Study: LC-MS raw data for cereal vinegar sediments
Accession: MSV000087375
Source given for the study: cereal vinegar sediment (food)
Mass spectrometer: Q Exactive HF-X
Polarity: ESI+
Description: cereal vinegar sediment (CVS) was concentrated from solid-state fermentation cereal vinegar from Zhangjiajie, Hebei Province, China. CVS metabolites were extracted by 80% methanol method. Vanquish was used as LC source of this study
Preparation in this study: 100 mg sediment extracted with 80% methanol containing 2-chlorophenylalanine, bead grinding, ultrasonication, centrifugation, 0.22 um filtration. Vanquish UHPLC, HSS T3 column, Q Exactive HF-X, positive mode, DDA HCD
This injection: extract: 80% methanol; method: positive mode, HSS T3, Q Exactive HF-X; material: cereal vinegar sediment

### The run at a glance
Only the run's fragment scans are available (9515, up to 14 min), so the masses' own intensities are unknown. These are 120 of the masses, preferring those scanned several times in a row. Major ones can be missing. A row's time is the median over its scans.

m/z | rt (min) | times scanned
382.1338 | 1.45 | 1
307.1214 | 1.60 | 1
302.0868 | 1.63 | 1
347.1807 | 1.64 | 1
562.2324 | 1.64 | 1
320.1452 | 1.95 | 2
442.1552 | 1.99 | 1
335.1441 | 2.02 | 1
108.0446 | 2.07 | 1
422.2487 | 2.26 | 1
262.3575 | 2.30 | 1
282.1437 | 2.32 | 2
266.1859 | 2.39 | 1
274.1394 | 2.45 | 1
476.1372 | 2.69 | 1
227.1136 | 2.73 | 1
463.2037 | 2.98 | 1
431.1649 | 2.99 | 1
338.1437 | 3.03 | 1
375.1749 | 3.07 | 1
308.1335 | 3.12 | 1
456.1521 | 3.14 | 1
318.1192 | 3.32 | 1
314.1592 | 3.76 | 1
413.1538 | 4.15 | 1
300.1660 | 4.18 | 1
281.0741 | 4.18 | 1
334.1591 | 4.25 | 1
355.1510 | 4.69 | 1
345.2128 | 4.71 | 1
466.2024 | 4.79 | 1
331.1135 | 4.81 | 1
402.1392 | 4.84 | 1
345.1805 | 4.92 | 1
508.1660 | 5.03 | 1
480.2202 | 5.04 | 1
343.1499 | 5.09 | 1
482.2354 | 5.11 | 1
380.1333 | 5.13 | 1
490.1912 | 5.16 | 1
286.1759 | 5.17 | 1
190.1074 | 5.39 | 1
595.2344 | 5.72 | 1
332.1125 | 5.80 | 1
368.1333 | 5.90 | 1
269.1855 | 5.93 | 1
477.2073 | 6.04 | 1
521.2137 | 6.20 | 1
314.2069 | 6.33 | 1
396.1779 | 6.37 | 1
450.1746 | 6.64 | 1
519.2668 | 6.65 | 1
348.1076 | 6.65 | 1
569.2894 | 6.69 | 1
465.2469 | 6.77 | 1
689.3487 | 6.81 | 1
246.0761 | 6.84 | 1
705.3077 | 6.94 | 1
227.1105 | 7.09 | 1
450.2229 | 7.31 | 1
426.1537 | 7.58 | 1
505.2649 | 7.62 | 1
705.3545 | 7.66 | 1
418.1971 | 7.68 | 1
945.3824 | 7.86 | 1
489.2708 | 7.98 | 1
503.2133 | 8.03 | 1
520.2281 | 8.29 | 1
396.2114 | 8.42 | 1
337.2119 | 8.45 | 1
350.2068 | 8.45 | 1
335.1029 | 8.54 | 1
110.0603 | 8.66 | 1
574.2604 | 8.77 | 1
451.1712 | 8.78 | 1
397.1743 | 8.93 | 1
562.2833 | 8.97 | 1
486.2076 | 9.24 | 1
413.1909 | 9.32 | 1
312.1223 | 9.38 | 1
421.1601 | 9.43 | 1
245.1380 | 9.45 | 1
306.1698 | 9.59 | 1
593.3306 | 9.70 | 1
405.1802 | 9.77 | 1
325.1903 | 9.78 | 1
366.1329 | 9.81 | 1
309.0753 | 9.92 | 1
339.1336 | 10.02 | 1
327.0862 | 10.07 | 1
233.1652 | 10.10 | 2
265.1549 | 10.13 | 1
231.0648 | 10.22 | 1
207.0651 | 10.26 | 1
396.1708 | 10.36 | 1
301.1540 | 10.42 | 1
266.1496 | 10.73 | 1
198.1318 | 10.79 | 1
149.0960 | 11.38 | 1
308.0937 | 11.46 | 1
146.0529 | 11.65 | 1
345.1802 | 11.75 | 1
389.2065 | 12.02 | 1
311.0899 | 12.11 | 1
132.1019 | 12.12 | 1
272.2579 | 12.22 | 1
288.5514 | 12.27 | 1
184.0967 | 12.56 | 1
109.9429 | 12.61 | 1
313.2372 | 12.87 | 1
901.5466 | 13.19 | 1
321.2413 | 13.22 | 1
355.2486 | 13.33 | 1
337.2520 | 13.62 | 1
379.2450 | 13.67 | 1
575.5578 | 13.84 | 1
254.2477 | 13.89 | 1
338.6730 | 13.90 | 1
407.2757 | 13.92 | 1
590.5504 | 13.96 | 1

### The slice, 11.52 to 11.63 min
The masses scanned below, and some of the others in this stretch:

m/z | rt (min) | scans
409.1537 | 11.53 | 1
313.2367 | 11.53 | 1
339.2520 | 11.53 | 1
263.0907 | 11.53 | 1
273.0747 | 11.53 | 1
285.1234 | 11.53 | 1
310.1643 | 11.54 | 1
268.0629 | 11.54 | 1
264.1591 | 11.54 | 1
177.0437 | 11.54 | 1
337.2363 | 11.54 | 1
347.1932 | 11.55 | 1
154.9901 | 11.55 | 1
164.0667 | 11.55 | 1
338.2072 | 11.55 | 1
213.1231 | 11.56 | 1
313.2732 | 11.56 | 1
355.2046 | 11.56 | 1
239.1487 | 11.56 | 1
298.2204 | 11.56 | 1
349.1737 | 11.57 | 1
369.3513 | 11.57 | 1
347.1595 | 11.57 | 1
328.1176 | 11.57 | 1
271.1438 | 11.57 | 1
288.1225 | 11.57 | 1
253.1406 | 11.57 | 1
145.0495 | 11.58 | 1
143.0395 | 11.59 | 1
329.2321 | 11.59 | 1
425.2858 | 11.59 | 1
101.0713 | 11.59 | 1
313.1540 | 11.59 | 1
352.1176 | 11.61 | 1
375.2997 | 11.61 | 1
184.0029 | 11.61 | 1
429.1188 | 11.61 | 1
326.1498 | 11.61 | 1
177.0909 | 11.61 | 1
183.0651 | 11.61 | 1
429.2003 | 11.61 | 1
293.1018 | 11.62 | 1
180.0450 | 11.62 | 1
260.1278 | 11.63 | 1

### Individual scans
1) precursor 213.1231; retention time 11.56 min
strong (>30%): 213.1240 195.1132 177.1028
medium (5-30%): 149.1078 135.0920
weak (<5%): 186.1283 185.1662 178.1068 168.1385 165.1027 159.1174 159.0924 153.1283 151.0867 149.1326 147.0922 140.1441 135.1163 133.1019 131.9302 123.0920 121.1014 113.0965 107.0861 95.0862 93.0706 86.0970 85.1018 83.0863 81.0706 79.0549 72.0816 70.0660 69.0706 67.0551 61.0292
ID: C10H17N2O3+; most likely C10H16N2O3 as [M+H]+. No structure assigned.
Fragment ions:
m/z 67.0551 C5H7+
m/z 72.0816 C4H10N+
m/z 81.0706 C6H9+
m/z 113.0965 C7H13O+
m/z 135.0920 C8H11N2+
m/z 147.0922 C9H11N2+
m/z 149.1078 C9H13N2+
m/z 151.0867 C8H11N2O+
m/z 165.1027 C9H13N2O+
m/z 177.1028 C10H13N2O+
m/z 195.1132 C10H15N2O2+
m/z 213.1240 precursor
Chance of each structure for C10H16N2O3 [M+H]+:
Cc1cnc(C)c(CC(O)C(O)CO)n1 (in silico), p=8%
4-(5,6-dimethylpyrazin-2-yl)butane-1,2,3-triol, Cc1ncc(CC(O)C(O)CO)nc1C, p=7%
Cc1cnc(CC(O)C(O)CO)c(C)n1 (in silico), p=4%
something else, p=81%

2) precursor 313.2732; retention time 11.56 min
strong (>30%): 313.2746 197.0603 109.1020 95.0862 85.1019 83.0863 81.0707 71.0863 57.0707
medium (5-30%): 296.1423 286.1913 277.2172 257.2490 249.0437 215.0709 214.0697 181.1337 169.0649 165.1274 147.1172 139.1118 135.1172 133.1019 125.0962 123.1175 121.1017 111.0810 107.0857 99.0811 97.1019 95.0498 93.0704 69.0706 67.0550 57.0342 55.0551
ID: Likely the lipid MG 16:0 (C19H38O4, [M+H-H2O]+).
Fragment ions:
m/z 55.0551 C4H7+
m/z 57.0342 C3H5O+
m/z 57.0707 C4H9+
m/z 67.0550 C5H7+
m/z 69.0706 C5H9+
m/z 71.0863 C5H11+
m/z 81.0707 C6H9+
m/z 83.0863 C6H11+
m/z 85.1019 C6H13+
m/z 93.0704 C7H9+
m/z 95.0498 C6H7O+
m/z 95.0862 C7H11+
m/z 97.1019 C7H13+
m/z 99.0811 C6H11O+
m/z 107.0857 C8H11+
m/z 109.1020 C8H13+
m/z 111.0810 C7H11O+
m/z 121.1017 C9H13+
m/z 123.1175 C9H15+
m/z 125.0962 C8H13O+
m/z 133.1019 C10H13+
m/z 135.1172 C10H15+
m/z 139.1118 C9H15O+
m/z 147.1172 C11H15+
m/z 165.1274 C11H17O+
m/z 257.2490 C16H33O2+
m/z 313.2746 precursor

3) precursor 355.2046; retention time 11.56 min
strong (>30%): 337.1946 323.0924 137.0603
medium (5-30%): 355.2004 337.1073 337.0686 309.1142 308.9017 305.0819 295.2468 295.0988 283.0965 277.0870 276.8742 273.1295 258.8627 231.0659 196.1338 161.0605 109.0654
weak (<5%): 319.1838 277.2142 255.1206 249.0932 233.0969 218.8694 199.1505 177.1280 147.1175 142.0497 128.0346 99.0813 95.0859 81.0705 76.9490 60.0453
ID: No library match. Formula: undetermined. Neutral losses: H2O to 337.1946. By mass alone: 109.0654 C7H9O+.

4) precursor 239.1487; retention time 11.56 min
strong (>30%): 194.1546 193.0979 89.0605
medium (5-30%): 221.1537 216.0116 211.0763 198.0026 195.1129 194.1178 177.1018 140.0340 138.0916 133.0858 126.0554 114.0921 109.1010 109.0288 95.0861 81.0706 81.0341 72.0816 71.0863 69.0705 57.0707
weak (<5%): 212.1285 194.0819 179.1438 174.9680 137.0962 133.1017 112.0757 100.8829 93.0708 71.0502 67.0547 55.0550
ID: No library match. Formula: undetermined. By mass alone: 138.0916 C8H12NO+, 114.0921 C6H12NO+, 95.0861 C7H11+, 89.0605 C4H9O2+, 81.0706 C6H9+, 81.0341 C5H5O+, 72.0816 C4H10N+, 71.0863 C5H11+, 69.0705 C5H9+, 57.0707 C4H9+. Possible markers: 89.0605 (polyethylene glycol unit).

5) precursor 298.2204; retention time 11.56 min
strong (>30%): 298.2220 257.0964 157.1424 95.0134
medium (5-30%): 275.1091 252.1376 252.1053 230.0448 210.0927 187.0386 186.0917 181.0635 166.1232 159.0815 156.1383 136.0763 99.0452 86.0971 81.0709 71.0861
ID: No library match. Formula: undetermined. By mass alone: 166.1232 C10H16NO+, 95.0134 C5H3O2+, 86.0971 C5H12N+, 71.0861 C5H11+. Possible markers: 86.0971 (leucine or isoleucine immonium).

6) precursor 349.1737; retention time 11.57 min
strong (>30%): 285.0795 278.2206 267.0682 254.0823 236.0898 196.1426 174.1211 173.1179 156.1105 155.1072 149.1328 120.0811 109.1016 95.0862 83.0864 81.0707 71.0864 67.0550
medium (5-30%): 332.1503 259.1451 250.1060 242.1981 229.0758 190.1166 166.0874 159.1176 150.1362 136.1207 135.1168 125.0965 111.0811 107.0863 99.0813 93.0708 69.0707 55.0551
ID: Ion formula probably C16H26N2NaO5+. Another ion of the same compound would help confirm this.
Fragment ions:
m/z 55.0551 C4H7+
m/z 67.0550 C5H7+
m/z 69.0707 C5H9+
m/z 71.0864 C5H11+
m/z 81.0707 C6H9+
m/z 83.0864 C6H11+
m/z 93.0708 C7H9+
m/z 95.0862 C7H11+
m/z 99.0813 C6H11O+
m/z 107.0863 C8H11+
m/z 109.1016 C8H13+
m/z 111.0811 C7H11O+
m/z 120.0811 C8H10N+
m/z 125.0965 C8H13O+
m/z 135.1168 C10H15+
m/z 149.1328 C11H17+
m/z 155.1072 C9H15O2+
m/z 159.1176 C12H15+
m/z 166.0874 C9H12NO2+
m/z 173.1179 C9H17O3+
m/z 236.0898 C10H15NNaO4+
m/z 250.1060 C11H17NNaO4+
m/z 259.1451 C15H19N2O2+

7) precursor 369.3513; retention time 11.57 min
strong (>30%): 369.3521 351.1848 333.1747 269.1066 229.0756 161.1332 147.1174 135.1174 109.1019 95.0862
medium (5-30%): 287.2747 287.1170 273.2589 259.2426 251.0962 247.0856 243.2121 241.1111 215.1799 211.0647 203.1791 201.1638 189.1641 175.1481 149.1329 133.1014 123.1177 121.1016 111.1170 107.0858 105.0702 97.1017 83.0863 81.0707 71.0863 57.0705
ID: Composition C27H45+; not identified further.
Fragment ions:
m/z 57.0705 C4H9+
m/z 71.0863 C5H11+
m/z 81.0707 C6H9+
m/z 83.0863 C6H11+
m/z 95.0862 C7H11+
m/z 97.1017 C7H13+
m/z 105.0702 C8H9+
m/z 107.0858 C8H11+
m/z 109.1019 C8H13+
m/z 111.1170 C8H15+
m/z 121.1016 C9H13+
m/z 123.1177 C9H15+
m/z 133.1014 C10H13+
m/z 135.1174 C10H15+
m/z 147.1174 C11H15+
m/z 149.1329 C11H17+
m/z 161.1332 C12H17+
m/z 175.1481 C13H19+
m/z 189.1641 C14H21+
m/z 201.1638 C15H21+
m/z 215.1799 C16H23+
m/z 243.2121 C18H27+
m/z 259.2426 C19H31+
m/z 273.2589 C20H33+
m/z 287.2747 C21H35+
m/z 369.3521 precursor

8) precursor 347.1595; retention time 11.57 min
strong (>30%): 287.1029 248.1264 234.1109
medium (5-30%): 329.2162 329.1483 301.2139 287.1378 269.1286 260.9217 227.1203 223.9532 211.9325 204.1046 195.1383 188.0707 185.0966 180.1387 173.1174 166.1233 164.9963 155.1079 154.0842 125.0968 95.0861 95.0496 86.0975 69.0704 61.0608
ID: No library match. Formula: undetermined. By mass alone: 166.1233 C10H16NO+, 155.1079 C9H15O2+, 125.0968 C8H13O+, 95.0861 C7H11+, 95.0496 C6H7O+, 69.0704 C5H9+.

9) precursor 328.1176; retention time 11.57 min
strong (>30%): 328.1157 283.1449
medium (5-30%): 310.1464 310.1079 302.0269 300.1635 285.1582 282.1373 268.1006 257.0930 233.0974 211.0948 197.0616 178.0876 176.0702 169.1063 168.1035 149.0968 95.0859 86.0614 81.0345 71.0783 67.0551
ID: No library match. Formula: undetermined. Neutral losses: H2O to 310.1079. By mass alone: 149.0968 C10H13O+, 95.0859 C7H11+, 67.0551 C5H7+.

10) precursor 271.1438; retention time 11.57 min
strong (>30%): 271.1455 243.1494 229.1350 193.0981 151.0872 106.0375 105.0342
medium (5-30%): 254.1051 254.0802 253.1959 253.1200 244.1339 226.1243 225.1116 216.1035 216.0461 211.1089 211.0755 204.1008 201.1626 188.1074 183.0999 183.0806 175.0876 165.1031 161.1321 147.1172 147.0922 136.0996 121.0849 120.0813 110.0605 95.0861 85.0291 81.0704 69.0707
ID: Ion formula probably C16H19N2O2+.
Fragment ions:
m/z 69.0707 C5H9+
m/z 81.0704 C6H9+
m/z 85.0291 C4H5O2+
m/z 95.0861 C7H11+
m/z 105.0342 C7H5O+
m/z 110.0605 C6H8NO+
m/z 120.0813 C8H10N+
m/z 147.0922 C9H11N2+
m/z 147.1172 C11H15+
m/z 151.0872 C8H11N2O+
m/z 165.1031 C9H13N2O+
m/z 175.0876 C10H11N2O+
m/z 183.0806 C13H11O+
m/z 188.1074 C12H14NO+
m/z 193.0981 C10H13N2O2+
m/z 211.0755 C14H11O2+
m/z 216.1035 C13H14NO2+
m/z 226.1243 C15H16NO+
m/z 229.1350 C14H17N2O+
m/z 243.1494 C15H19N2O+
m/z 244.1339 C15H18NO2+
m/z 271.1455 precursor

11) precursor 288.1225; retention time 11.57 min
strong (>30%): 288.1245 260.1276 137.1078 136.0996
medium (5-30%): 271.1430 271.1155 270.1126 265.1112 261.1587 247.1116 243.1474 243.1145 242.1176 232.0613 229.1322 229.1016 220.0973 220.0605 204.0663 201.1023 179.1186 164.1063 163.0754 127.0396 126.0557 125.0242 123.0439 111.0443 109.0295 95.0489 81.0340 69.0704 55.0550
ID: Composition C16H18NO4+; not identified further. This scan alone may not settle the call.

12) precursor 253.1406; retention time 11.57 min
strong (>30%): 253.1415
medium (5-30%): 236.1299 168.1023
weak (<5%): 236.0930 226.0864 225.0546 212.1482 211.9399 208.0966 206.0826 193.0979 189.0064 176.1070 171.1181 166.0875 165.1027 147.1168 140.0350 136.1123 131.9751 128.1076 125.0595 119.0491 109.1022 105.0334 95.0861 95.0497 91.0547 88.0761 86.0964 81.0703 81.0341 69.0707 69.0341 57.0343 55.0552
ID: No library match. Formula: undetermined. By mass alone: 109.1022 C8H13+, 95.0861 C7H11+, 88.0761 C4H10NO+, 86.0964 C5H12N+, 81.0703 C6H9+, 69.0707 C5H9+, 69.0341 C4H5O+, 57.0343 C3H5O+. Possible markers: 86.0964 (leucine or isoleucine immonium).

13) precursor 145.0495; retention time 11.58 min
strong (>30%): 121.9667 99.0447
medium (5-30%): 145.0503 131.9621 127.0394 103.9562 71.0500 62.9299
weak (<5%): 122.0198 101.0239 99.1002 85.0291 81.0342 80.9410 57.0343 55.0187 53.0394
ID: Composition C6H9O4+; not identified further. Some main peaks are unassigned, so the spectrum may be mixed.

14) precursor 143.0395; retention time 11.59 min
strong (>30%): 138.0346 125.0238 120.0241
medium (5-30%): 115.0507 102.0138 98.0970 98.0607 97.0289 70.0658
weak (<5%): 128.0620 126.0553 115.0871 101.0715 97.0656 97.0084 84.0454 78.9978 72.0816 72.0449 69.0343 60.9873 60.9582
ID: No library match. Formula: undetermined. By mass alone: 98.0607 C5H8NO+, 70.0658 C4H8N+.

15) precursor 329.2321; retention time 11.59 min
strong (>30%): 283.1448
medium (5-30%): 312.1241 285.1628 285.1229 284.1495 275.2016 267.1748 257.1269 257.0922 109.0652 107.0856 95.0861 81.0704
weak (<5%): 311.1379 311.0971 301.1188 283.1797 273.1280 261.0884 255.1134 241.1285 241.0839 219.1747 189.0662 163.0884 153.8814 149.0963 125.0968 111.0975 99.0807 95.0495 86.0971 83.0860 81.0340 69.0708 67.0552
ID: Ion formula probably C18H33O5+. This scan alone may not settle the call.

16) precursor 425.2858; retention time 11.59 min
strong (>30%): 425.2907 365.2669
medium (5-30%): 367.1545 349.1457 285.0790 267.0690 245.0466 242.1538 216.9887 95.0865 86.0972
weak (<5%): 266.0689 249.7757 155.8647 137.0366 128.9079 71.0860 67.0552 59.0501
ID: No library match. Formula: undetermined. Neutral losses: C2H4O2 to 365.2669. By mass alone: 95.0865 C7H11+, 86.0972 C5H12N+.

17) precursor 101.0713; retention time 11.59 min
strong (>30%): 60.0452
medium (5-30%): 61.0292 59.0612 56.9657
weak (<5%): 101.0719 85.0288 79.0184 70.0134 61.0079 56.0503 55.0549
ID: Ion formula probably C4H9N2O+.
Fragment ions:
m/z 59.0612 C2H7N2+
m/z 60.0452 C2H6NO+
m/z 101.0719 precursor

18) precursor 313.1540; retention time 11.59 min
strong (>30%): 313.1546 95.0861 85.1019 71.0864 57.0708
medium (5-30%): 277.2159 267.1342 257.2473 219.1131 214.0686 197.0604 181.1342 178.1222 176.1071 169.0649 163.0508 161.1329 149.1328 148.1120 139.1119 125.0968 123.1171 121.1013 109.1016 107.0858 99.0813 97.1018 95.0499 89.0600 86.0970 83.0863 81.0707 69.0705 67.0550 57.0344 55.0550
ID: Ion formula probably C18H21N2O3+.
Fragment ions:
m/z 55.0550 C4H7+
m/z 57.0344 C3H5O+
m/z 57.0708 C4H9+
m/z 67.0550 C5H7+
m/z 69.0705 C5H9+
m/z 71.0864 C5H11+
m/z 81.0707 C6H9+
m/z 83.0863 C6H11+
m/z 85.1019 C6H13+
m/z 86.0970 C5H12N+
m/z 95.0499 C6H7O+
m/z 95.0861 C7H11+
m/z 97.1018 C7H13+
m/z 99.0813 C6H11O+
m/z 107.0858 C8H11+
m/z 109.1016 C8H13+
m/z 121.1013 C9H13+
m/z 123.1171 C9H15+
m/z 125.0968 C8H13O+
m/z 139.1119 C9H15O+
m/z 148.1120 C10H14N+
m/z 149.1328 C11H17+
m/z 161.1329 C12H17+
m/z 163.0508 C8H7N2O2+
m/z 169.0649 C12H9O+
m/z 176.1071 C11H14NO+
m/z 181.1342 C10H17N2O+
m/z 197.0604 C13H9O2+
m/z 219.1131 C12H15N2O2+
m/z 313.1546 precursor

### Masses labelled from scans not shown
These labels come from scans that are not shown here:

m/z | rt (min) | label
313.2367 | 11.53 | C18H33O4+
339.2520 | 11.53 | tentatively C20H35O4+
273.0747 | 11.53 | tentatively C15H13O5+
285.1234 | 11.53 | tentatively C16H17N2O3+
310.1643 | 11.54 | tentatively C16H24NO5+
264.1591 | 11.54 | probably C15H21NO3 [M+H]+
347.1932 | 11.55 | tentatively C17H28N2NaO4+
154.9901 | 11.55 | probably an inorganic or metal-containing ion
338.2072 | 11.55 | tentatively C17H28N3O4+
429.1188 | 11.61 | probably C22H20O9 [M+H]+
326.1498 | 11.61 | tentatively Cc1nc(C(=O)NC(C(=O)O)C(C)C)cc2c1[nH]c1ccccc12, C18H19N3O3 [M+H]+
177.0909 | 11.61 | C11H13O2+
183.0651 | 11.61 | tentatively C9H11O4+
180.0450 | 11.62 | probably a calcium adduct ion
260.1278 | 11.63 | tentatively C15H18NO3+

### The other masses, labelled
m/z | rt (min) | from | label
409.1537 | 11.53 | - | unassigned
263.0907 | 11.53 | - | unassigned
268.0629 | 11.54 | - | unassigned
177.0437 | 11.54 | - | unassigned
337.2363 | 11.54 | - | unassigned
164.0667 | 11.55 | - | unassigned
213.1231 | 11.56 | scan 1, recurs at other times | probably C10H16N2O3 [M+H]+ (perhaps background, or a peak's tail)
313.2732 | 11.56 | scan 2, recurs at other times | likely MG 16:0, C19H38O4 [M+H-H2O]+ (perhaps background, or a peak's tail)
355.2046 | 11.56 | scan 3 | unassigned
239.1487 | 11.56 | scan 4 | unassigned
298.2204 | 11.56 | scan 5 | unassigned
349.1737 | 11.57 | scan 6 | tentatively C16H26N2NaO5+
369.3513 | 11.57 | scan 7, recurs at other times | C27H45+ (perhaps background, or a peak's tail)
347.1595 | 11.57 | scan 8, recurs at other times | unassigned (perhaps background, or a peak's tail)
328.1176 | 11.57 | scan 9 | unassigned
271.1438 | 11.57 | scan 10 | tentatively C16H19N2O2+
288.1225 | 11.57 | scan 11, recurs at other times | probably C16H18NO4+ (perhaps background, or a peak's tail)
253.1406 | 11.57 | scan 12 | unassigned
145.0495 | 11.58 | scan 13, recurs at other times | probably C6H9O4+ (the spectrum may be mixed) (perhaps background, or a peak's tail)
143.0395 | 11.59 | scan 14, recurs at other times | unassigned (perhaps background, or a peak's tail)
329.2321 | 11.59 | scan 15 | tentatively C18H33O5+
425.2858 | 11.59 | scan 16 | unassigned
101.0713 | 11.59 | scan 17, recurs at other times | tentatively C4H9N2O+ (perhaps background, or a peak's tail)
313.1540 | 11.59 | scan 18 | tentatively C18H21N2O3+
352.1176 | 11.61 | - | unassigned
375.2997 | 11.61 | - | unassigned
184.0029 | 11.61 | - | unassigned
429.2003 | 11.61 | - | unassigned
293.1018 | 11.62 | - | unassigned